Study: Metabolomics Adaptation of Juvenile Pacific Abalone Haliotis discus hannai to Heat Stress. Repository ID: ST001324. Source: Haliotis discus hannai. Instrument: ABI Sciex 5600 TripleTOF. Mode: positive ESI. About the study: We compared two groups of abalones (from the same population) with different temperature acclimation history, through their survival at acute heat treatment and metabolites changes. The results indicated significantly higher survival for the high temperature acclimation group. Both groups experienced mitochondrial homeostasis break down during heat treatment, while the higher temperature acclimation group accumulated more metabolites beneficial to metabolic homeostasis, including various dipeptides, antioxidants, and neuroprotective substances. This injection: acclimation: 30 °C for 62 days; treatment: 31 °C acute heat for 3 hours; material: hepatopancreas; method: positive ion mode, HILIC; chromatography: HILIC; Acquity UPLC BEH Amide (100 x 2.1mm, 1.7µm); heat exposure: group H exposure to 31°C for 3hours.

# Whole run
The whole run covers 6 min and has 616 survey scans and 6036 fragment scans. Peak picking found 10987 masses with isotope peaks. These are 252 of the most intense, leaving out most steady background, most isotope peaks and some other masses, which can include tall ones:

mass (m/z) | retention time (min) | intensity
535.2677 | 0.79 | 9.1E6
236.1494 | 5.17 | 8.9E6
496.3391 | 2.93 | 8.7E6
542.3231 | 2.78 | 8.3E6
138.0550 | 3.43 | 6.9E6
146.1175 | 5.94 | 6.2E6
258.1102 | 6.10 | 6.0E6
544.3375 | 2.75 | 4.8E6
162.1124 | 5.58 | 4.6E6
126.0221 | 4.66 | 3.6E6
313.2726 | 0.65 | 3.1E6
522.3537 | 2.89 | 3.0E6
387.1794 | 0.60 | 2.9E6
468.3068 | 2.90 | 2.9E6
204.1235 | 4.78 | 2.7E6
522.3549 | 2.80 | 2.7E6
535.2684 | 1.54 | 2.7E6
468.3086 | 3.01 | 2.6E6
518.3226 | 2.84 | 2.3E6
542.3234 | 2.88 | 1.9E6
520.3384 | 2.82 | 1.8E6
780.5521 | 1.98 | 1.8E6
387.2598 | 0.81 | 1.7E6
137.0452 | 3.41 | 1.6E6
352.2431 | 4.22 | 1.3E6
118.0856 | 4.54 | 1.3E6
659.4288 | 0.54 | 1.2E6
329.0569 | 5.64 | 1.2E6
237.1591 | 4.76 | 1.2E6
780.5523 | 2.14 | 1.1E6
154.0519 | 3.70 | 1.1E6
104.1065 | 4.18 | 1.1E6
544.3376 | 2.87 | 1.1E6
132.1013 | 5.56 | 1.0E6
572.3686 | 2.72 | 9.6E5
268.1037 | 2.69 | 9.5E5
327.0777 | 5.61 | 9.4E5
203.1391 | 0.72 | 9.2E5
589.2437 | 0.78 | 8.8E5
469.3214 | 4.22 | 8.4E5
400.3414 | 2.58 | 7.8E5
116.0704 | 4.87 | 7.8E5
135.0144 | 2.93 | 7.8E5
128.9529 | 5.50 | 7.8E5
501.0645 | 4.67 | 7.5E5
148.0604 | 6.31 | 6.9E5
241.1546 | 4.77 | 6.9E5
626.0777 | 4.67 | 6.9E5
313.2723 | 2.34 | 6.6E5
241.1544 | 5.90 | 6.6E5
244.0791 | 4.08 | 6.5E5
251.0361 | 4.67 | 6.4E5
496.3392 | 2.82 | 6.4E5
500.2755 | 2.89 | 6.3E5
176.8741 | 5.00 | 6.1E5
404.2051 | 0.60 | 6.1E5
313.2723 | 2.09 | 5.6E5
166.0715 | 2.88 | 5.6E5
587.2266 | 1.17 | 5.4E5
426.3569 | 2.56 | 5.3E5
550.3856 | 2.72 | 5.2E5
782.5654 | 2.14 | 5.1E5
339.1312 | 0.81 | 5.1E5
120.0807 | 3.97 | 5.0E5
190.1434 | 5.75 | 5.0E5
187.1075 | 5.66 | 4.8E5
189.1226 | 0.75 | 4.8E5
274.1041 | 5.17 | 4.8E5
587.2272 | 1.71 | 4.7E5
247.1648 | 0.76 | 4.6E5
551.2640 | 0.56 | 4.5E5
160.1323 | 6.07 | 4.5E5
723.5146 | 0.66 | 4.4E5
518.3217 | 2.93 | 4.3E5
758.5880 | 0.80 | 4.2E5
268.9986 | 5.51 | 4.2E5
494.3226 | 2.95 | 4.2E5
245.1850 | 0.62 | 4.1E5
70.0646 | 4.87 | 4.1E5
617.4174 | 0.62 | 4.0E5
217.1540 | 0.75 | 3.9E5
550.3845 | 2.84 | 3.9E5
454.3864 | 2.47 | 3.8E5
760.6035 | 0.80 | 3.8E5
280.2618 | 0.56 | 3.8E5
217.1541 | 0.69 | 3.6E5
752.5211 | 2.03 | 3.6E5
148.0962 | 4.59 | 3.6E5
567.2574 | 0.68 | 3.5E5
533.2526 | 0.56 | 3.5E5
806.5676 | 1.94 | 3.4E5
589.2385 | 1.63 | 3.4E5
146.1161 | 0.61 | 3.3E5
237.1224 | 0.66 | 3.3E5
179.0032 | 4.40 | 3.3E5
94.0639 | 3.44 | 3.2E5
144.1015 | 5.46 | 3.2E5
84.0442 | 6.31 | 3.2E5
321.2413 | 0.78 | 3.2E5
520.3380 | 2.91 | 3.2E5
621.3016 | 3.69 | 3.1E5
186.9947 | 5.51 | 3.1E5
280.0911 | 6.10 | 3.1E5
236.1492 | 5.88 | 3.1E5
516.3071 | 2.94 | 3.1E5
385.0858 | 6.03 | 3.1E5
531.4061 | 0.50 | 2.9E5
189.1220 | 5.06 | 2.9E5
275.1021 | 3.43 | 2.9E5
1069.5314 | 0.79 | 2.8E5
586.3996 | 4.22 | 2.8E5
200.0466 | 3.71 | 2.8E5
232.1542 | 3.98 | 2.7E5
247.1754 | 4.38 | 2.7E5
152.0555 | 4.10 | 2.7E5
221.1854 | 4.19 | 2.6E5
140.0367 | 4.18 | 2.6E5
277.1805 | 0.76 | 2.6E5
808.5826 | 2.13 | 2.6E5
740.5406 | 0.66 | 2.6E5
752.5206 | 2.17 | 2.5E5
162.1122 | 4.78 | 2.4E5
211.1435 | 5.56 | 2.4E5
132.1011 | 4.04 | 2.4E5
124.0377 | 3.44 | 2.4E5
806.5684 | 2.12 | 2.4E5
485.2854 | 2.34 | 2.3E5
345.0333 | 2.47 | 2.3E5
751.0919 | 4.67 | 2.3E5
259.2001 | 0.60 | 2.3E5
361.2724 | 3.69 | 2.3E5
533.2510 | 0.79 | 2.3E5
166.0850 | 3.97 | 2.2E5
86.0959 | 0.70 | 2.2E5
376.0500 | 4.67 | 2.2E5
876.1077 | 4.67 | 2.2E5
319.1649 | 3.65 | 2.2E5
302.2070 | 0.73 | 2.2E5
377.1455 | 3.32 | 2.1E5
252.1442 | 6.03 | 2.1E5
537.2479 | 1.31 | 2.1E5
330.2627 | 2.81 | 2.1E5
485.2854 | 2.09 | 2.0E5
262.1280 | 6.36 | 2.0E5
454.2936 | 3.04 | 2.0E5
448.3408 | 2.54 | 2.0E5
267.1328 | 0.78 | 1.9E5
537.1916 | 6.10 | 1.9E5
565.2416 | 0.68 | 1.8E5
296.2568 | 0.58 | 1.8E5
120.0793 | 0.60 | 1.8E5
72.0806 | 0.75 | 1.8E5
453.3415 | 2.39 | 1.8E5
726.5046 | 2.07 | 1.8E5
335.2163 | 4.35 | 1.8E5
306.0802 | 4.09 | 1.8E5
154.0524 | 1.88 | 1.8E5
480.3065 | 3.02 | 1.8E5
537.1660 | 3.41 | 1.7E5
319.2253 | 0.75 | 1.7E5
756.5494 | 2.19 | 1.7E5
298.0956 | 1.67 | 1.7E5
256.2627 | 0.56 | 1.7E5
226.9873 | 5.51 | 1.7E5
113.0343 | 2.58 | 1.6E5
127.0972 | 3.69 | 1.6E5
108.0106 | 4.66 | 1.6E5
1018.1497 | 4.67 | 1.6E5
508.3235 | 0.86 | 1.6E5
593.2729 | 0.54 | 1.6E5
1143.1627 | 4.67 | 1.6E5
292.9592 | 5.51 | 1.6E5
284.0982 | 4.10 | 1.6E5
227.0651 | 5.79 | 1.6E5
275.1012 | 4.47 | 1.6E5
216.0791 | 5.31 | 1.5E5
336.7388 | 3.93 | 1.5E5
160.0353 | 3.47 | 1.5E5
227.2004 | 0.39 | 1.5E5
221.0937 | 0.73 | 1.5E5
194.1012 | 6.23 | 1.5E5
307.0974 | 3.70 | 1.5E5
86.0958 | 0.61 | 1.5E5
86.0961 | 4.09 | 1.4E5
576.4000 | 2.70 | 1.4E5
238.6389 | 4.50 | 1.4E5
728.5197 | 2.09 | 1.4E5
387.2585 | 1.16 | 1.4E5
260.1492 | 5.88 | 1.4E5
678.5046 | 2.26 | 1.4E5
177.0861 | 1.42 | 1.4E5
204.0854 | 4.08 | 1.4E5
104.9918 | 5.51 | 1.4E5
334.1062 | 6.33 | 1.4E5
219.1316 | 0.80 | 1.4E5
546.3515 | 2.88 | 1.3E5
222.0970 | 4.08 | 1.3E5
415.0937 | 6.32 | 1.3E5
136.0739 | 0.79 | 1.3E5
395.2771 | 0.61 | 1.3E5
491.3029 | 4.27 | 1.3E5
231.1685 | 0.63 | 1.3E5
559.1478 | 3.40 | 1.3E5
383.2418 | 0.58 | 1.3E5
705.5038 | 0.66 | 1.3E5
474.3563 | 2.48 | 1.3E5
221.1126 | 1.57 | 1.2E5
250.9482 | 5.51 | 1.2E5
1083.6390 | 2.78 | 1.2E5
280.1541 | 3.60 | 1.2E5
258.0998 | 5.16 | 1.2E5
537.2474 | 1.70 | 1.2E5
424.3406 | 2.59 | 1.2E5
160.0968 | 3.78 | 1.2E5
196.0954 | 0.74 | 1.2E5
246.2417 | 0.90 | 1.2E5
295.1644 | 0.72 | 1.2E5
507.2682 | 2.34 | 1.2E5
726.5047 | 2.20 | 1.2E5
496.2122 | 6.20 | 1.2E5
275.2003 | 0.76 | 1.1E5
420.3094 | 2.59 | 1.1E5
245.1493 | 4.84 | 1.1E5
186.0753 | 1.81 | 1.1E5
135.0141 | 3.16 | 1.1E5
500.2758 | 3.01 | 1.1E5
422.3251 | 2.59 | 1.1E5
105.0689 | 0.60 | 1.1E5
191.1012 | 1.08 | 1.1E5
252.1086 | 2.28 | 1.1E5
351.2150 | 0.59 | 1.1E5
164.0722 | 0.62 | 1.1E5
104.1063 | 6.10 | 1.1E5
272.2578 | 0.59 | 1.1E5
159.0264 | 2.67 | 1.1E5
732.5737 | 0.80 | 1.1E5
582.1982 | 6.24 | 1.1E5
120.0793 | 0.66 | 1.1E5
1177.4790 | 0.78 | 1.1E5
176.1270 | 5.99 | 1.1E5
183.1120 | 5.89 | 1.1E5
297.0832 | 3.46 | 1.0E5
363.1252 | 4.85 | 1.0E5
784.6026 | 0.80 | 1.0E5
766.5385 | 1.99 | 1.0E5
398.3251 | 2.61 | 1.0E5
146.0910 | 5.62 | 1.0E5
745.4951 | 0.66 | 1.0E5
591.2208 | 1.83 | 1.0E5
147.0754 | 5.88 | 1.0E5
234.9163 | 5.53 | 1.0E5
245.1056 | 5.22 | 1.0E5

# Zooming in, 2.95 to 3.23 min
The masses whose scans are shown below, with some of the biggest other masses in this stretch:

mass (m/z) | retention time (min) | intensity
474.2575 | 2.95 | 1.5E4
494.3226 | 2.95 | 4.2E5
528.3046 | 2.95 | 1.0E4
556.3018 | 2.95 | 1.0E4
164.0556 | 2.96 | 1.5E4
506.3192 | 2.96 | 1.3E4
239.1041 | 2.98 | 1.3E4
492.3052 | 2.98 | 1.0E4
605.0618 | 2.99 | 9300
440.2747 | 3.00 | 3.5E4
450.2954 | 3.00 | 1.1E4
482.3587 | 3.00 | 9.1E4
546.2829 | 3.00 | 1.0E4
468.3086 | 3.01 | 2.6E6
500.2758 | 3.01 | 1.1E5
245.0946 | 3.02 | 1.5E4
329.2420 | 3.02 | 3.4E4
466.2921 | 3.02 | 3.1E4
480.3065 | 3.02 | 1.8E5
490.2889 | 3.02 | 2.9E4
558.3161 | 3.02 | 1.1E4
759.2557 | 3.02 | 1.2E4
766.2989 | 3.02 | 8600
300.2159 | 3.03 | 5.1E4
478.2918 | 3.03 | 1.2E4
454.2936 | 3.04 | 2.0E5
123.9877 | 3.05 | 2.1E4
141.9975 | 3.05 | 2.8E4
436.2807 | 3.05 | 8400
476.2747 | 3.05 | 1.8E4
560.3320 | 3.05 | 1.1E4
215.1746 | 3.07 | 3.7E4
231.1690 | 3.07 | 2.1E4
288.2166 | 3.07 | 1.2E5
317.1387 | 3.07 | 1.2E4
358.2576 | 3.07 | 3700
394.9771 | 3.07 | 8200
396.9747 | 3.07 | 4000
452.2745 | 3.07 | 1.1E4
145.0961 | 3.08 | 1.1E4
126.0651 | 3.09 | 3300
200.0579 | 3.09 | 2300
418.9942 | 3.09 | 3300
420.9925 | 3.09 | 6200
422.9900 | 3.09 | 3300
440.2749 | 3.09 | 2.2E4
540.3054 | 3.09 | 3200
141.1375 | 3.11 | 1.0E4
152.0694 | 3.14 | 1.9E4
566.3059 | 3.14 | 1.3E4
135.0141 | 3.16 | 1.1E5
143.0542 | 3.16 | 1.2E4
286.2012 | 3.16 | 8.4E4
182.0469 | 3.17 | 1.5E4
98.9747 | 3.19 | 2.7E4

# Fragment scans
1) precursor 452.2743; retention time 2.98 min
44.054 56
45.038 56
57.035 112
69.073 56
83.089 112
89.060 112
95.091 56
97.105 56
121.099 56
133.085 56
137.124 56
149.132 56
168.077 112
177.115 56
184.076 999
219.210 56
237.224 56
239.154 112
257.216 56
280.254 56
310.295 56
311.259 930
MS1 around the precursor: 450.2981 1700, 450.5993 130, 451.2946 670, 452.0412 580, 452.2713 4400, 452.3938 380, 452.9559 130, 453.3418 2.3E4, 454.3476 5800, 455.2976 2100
Ion formula probably C21H43NO7P+. Likely class: Glycerophospholipids.
Fragment ions:
  311.259 C19H35O3+
  237.224 C16H29O+
  219.210 C16H27+
  89.060 C4H9O2+
  57.035 C3H5O+

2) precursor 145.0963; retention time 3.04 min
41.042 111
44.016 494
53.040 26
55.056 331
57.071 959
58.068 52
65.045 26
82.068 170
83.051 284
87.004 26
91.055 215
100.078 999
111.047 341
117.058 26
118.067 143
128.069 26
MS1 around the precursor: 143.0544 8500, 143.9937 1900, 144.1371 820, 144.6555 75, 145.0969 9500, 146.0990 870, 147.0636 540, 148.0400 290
Tentatively Adipamide, NC(=O)CCCCC(N)=O or a related isomer (C6H12N2O2, [M+H]+). Likely class: Fatty Acyls.
Fragment ions:
  100.078 C5H10NO+ (CH3NO lost)
  83.051 C5H7O+ (CH6N2O lost)
  57.071 C4H9+ (C2H4N2O2 lost)
Possible structures for C6H12N2O2 [M+H]+ (probability):
  Adipamide, NC(=O)CCCCC(N)=O: 0.44
  6-hydroxyiminohexanamide, NC(=O)CCCCC=NO: 0.03
  not listed: 0.53

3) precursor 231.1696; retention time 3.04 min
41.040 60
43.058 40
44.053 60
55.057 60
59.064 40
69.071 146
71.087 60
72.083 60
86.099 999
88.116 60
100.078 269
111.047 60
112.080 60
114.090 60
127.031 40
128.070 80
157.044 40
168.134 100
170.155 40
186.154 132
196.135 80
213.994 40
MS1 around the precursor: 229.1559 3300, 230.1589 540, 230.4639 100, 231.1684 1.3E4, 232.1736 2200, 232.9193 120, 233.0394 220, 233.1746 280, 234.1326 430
C11H23N2O3+; most likely C11H22N2O3 as [M+H]+. No structure assigned. Likely class: Carboxylic acids and derivatives.
Fragment ions:
  196.135 C11H18NO2+ (H2O + NH3 lost)
  128.070 C6H10NO2+
  100.078 C5H10NO+
  86.099 C5H12N+
  72.083 C4H10N+
  71.087 C5H11+
  69.071 C5H9+
  41.040 C3H5+
Possible structures for C11H22N2O3 [M+H]+ (probability):
  2-(5-aminopentanoylamino)-4-methylpentanoic acid, CC(C)CC(NC(=O)CCCCN)C(=O)O: 0.19
  not listed: 0.81

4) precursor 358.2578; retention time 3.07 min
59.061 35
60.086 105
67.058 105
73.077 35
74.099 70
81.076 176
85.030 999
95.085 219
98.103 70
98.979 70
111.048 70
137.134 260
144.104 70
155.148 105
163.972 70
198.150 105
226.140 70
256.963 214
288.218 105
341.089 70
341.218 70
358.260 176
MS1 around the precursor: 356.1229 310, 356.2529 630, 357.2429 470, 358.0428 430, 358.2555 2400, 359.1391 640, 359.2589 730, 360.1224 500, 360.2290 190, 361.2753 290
Fragments are those of a acylcarnitine. Mass fits CAR 12:1;O, C19H35NO5, as [M+H]+.
Fragment ions:
  358.260 precursor
  288.218 C15H30NO4+ (C4H6O lost)
  198.150 C11H20NO2+
  144.104 C7H14NO2+
  137.134 C10H17+
  95.085 C7H11+
  85.030 C4H5O2+

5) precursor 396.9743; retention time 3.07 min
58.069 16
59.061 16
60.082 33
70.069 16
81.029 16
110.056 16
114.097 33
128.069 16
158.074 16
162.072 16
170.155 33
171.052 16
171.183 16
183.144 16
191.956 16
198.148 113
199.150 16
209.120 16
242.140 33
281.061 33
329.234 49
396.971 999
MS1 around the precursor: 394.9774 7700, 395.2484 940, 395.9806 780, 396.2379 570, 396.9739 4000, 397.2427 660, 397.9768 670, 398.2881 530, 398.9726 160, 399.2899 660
Fragments with one fitting formula: 60.082 C3H10N+, 59.061 C2H7N2+. No confident formula. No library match.

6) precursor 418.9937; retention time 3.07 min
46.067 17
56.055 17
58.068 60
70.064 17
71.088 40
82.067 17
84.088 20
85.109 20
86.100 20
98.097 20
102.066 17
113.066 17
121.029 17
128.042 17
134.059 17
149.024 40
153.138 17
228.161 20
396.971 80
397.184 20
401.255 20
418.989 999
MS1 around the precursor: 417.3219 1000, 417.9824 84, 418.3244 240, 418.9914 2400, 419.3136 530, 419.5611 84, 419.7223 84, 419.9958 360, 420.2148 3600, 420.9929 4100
Fragments with one fitting formula: 102.066 C3H8N3O+, 98.097 C6H12N+, 82.067 C5H8N+, 70.064 C4H8N+. Commonly read as 70.064 (proline immonium), though other structures fit. No confident formula. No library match.

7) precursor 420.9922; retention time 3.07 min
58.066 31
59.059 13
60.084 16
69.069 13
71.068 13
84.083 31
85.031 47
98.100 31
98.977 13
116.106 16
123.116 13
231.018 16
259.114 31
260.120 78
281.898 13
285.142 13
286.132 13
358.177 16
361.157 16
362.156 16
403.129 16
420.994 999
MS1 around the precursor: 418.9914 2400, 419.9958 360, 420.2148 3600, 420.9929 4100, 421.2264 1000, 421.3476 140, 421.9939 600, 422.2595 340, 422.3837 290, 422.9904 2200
Fragments with one fitting formula: 84.083 C5H10N+, 69.069 C5H9+, 58.066 C3H8N+. Commonly read as 84.083 (lysine or pipecolate immonium), though other structures fit. No confident formula. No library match.

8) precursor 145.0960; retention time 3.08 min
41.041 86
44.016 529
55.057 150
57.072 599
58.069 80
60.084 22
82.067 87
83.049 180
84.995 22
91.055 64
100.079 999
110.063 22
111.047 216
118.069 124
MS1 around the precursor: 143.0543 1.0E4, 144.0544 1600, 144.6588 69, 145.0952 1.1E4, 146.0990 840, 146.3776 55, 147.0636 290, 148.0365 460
The ion is C6H13N2O2+. Some main peaks are unassigned, so the spectrum may be mixed.

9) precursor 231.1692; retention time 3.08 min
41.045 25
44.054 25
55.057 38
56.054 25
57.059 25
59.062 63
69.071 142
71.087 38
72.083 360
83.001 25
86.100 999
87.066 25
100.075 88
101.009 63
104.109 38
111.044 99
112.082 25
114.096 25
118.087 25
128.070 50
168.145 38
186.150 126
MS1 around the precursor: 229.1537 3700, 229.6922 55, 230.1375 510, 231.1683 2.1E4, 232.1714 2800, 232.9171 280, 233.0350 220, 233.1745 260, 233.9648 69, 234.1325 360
C11H23N2O3+; most likely C11H22N2O3 as [M+H]+. No structure assigned. Some main peaks are unassigned, so the spectrum may be mixed.

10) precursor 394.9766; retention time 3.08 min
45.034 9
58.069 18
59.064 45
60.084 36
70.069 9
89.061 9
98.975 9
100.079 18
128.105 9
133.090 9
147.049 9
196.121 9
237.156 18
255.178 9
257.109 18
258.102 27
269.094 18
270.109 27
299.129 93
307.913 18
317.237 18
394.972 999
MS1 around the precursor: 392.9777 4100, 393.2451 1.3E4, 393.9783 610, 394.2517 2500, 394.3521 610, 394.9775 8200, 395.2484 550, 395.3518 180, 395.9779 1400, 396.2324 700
Fragments with one fitting formula: 89.061 C4H9O2+, 45.034 C2H5O+. No confident formula. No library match.

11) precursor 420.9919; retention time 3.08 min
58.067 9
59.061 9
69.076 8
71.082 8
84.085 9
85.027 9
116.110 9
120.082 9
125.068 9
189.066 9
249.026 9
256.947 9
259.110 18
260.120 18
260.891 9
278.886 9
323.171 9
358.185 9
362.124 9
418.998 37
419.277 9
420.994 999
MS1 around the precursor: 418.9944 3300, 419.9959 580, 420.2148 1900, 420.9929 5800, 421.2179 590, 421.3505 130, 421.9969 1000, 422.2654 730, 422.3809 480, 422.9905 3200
Fragments with one fitting formula: 120.082 C8H10N+, 59.061 C2H7N2+, 58.067 C3H8N+. Commonly read as 120.082 (phenylalanine immonium), though other structures fit. No confident formula. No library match.

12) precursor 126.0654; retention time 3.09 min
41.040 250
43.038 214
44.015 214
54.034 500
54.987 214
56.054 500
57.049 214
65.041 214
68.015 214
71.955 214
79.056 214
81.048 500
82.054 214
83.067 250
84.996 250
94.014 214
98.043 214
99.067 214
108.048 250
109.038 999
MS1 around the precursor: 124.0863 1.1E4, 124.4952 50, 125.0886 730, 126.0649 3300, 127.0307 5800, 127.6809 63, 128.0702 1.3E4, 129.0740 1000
The ion is C5H8N3O+. Some main peaks are unassigned, so the spectrum may be mixed.

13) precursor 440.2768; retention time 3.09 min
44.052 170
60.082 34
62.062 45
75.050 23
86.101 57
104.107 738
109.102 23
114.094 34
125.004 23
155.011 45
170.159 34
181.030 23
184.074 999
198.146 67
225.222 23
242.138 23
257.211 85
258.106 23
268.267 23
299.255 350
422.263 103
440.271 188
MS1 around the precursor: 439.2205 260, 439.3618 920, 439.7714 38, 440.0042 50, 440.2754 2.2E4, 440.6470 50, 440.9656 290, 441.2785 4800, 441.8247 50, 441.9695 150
The ion is C20H43NO7P+. Likely class: Glycerophospholipids.
Fragment ions:
  257.211 C15H29O3+
  184.074 C5H15NO4P+
  155.011 C3H8O5P+
  104.107 C5H14NO+

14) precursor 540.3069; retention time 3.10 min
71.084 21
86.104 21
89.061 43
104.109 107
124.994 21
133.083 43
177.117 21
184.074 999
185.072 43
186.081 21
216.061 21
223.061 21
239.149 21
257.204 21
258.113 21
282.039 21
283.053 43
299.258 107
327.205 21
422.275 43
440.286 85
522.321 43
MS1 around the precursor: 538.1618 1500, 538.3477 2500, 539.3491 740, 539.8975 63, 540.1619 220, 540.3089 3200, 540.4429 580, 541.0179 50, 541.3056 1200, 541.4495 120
LPC 20:6, C28H46NO7P, [M+H]+; lysophosphatidylcholine by its class-specific fragments.
Fragment ions:
  440.286 C27H38NO4+
  422.275 C27H36NO3+
  299.258 C18H35O3+
  283.053 C16H12O3P+
  184.074 C5H15NO4P+
  104.109 C5H14NO+

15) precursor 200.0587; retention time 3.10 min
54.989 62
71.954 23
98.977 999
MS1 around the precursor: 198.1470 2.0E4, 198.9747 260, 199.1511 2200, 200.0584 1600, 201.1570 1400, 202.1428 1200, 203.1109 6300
Ion formula probably C5H14NO5S+. This ion alone may not settle the call.

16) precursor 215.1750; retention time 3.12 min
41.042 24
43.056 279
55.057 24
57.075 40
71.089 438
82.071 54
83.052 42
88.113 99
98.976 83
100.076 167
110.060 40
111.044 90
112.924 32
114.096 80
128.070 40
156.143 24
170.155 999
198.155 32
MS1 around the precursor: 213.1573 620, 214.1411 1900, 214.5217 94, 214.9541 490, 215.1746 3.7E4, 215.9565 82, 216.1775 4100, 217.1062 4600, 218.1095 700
Ion formula probably C11H23N2O2+. This spectrum alone may not be enough to confirm it.
Fragment ions:
  170.155 C10H20NO+ (CH3NO lost)
  128.070 C6H10NO2+ (C5H13N lost)
  111.044 C6H7O2+
  110.060 C6H8NO+
  100.076 C5H10NO+
  88.113 C5H14N+
Possible structures for C11H22N2O2 [M+H]+ (probability):
  N'-pentylhexanediamide, CCCCCNC(=O)CCCCC(N)=O: 0.33
  not listed: 0.67

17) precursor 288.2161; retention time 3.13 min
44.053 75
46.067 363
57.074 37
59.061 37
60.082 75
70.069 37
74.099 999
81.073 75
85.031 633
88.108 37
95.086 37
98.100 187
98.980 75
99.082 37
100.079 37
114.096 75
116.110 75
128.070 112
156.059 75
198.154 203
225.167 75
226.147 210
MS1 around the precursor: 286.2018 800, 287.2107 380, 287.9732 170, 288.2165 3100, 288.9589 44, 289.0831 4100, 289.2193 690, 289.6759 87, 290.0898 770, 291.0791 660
Ion formula probably C15H30NO4+. Some main peaks are unassigned, so the spectrum may be mixed.

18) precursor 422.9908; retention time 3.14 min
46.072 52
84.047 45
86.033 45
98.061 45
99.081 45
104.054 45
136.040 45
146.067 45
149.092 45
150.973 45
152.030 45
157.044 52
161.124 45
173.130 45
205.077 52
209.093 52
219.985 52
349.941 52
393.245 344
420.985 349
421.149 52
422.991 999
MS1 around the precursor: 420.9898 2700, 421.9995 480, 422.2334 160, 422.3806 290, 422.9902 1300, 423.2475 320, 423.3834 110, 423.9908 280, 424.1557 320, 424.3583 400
Fragments with one fitting formula: 149.092 C5H13N2O3+. No confident formula. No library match.

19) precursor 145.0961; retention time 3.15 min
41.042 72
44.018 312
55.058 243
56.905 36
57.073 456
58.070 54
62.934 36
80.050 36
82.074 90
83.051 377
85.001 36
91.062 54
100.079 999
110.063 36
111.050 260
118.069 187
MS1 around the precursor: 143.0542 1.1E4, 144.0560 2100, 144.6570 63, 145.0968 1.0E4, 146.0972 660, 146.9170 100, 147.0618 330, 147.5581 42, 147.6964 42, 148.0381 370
The ion is C6H13N2O2+. Some main peaks are unassigned, so the spectrum may be mixed.

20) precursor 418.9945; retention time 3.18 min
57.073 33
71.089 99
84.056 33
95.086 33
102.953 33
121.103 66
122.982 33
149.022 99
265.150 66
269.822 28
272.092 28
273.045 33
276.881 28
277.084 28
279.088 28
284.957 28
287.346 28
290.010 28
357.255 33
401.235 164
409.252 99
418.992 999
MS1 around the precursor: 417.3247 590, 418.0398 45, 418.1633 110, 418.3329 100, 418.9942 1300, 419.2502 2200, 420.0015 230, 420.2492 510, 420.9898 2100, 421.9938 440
Fragments with one fitting formula: 121.103 C9H13+, 95.086 C7H11+. No confident formula. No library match. The spectrum may be mixed.

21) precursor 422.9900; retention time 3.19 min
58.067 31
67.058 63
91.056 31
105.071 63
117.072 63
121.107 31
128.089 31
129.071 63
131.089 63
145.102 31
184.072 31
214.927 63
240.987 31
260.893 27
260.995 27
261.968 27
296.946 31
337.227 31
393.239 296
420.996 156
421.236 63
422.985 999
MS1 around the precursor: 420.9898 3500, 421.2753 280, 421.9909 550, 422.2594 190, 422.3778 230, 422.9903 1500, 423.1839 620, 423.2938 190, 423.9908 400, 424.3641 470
Fragments with one fitting formula: 145.102 C11H13+, 105.071 C8H9+, 58.067 C3H8N+. No confident formula. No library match.

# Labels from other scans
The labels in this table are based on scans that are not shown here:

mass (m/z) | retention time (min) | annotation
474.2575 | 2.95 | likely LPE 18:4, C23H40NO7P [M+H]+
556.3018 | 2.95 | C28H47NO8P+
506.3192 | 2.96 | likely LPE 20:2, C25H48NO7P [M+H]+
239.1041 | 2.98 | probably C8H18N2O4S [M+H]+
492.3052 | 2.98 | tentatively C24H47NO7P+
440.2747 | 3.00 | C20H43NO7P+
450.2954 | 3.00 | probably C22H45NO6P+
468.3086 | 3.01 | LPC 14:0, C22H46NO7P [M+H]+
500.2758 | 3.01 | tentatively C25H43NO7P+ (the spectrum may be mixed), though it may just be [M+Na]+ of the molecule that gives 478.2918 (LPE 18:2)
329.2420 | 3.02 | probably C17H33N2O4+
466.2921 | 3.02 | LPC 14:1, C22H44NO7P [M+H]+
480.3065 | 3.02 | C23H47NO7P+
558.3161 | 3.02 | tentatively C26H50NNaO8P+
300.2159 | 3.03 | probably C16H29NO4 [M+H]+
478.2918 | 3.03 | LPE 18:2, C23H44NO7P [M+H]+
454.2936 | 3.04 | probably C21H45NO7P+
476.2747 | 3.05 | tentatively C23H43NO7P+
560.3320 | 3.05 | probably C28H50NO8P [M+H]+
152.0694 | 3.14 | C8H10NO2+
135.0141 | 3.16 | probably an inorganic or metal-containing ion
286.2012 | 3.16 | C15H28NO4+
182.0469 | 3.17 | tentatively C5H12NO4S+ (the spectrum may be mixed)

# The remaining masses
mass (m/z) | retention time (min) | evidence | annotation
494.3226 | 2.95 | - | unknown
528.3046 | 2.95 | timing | probably [M+Na]+ of the molecule that gives 506.3192 (likely LPE 20:2)
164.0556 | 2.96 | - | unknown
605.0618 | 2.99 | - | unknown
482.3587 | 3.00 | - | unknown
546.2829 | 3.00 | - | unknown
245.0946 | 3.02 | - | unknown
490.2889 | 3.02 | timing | probably [M+Na]+ of the molecule that gives 468.3086 (LPC 14:0)
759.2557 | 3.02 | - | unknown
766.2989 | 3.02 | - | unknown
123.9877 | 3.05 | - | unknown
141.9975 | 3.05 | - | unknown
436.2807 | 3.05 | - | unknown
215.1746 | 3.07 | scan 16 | tentatively C11H23N2O2+
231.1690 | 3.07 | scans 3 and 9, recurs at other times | probably C11H22N2O3 [M+H]+ (perhaps background, or a peak's tail)
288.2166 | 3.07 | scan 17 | tentatively C15H30NO4+ (the spectrum may be mixed)
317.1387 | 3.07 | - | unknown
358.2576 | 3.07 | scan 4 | CAR 12:1;O, C19H35NO5 [M+H]+
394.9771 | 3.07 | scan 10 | unknown
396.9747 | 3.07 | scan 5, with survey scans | probably an isotope peak of 394.9771
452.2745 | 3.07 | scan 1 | tentatively C21H43NO7P+
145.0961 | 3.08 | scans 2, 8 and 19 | tentatively Adipamide or an isomer, C6H12N2O2 [M+H]+
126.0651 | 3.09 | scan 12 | probably C5H8N3O+ (the spectrum may be mixed)
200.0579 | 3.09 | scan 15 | tentatively C5H14NO5S+
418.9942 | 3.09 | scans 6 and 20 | unknown
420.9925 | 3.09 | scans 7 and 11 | unknown
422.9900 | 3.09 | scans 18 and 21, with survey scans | probably an isotope peak of 420.9925
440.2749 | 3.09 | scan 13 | C20H43NO7P+
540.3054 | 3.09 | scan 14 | LPC 20:6, C28H46NO7P [M+H]+
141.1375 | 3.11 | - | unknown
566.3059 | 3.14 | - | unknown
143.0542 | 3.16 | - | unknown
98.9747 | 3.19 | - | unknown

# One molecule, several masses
- At 2.96 min, 2 masses probably come from one molecule, likely LPE 20:2 (C25H48NO7P): 506.3192 [M+H]+ and 528.3046 [M+Na]+.
- At 3.01 min, 2 masses probably come from one molecule, LPC 14:0 (C22H46NO7P): 468.3086 [M+H]+ and 490.2889 [M+Na]+.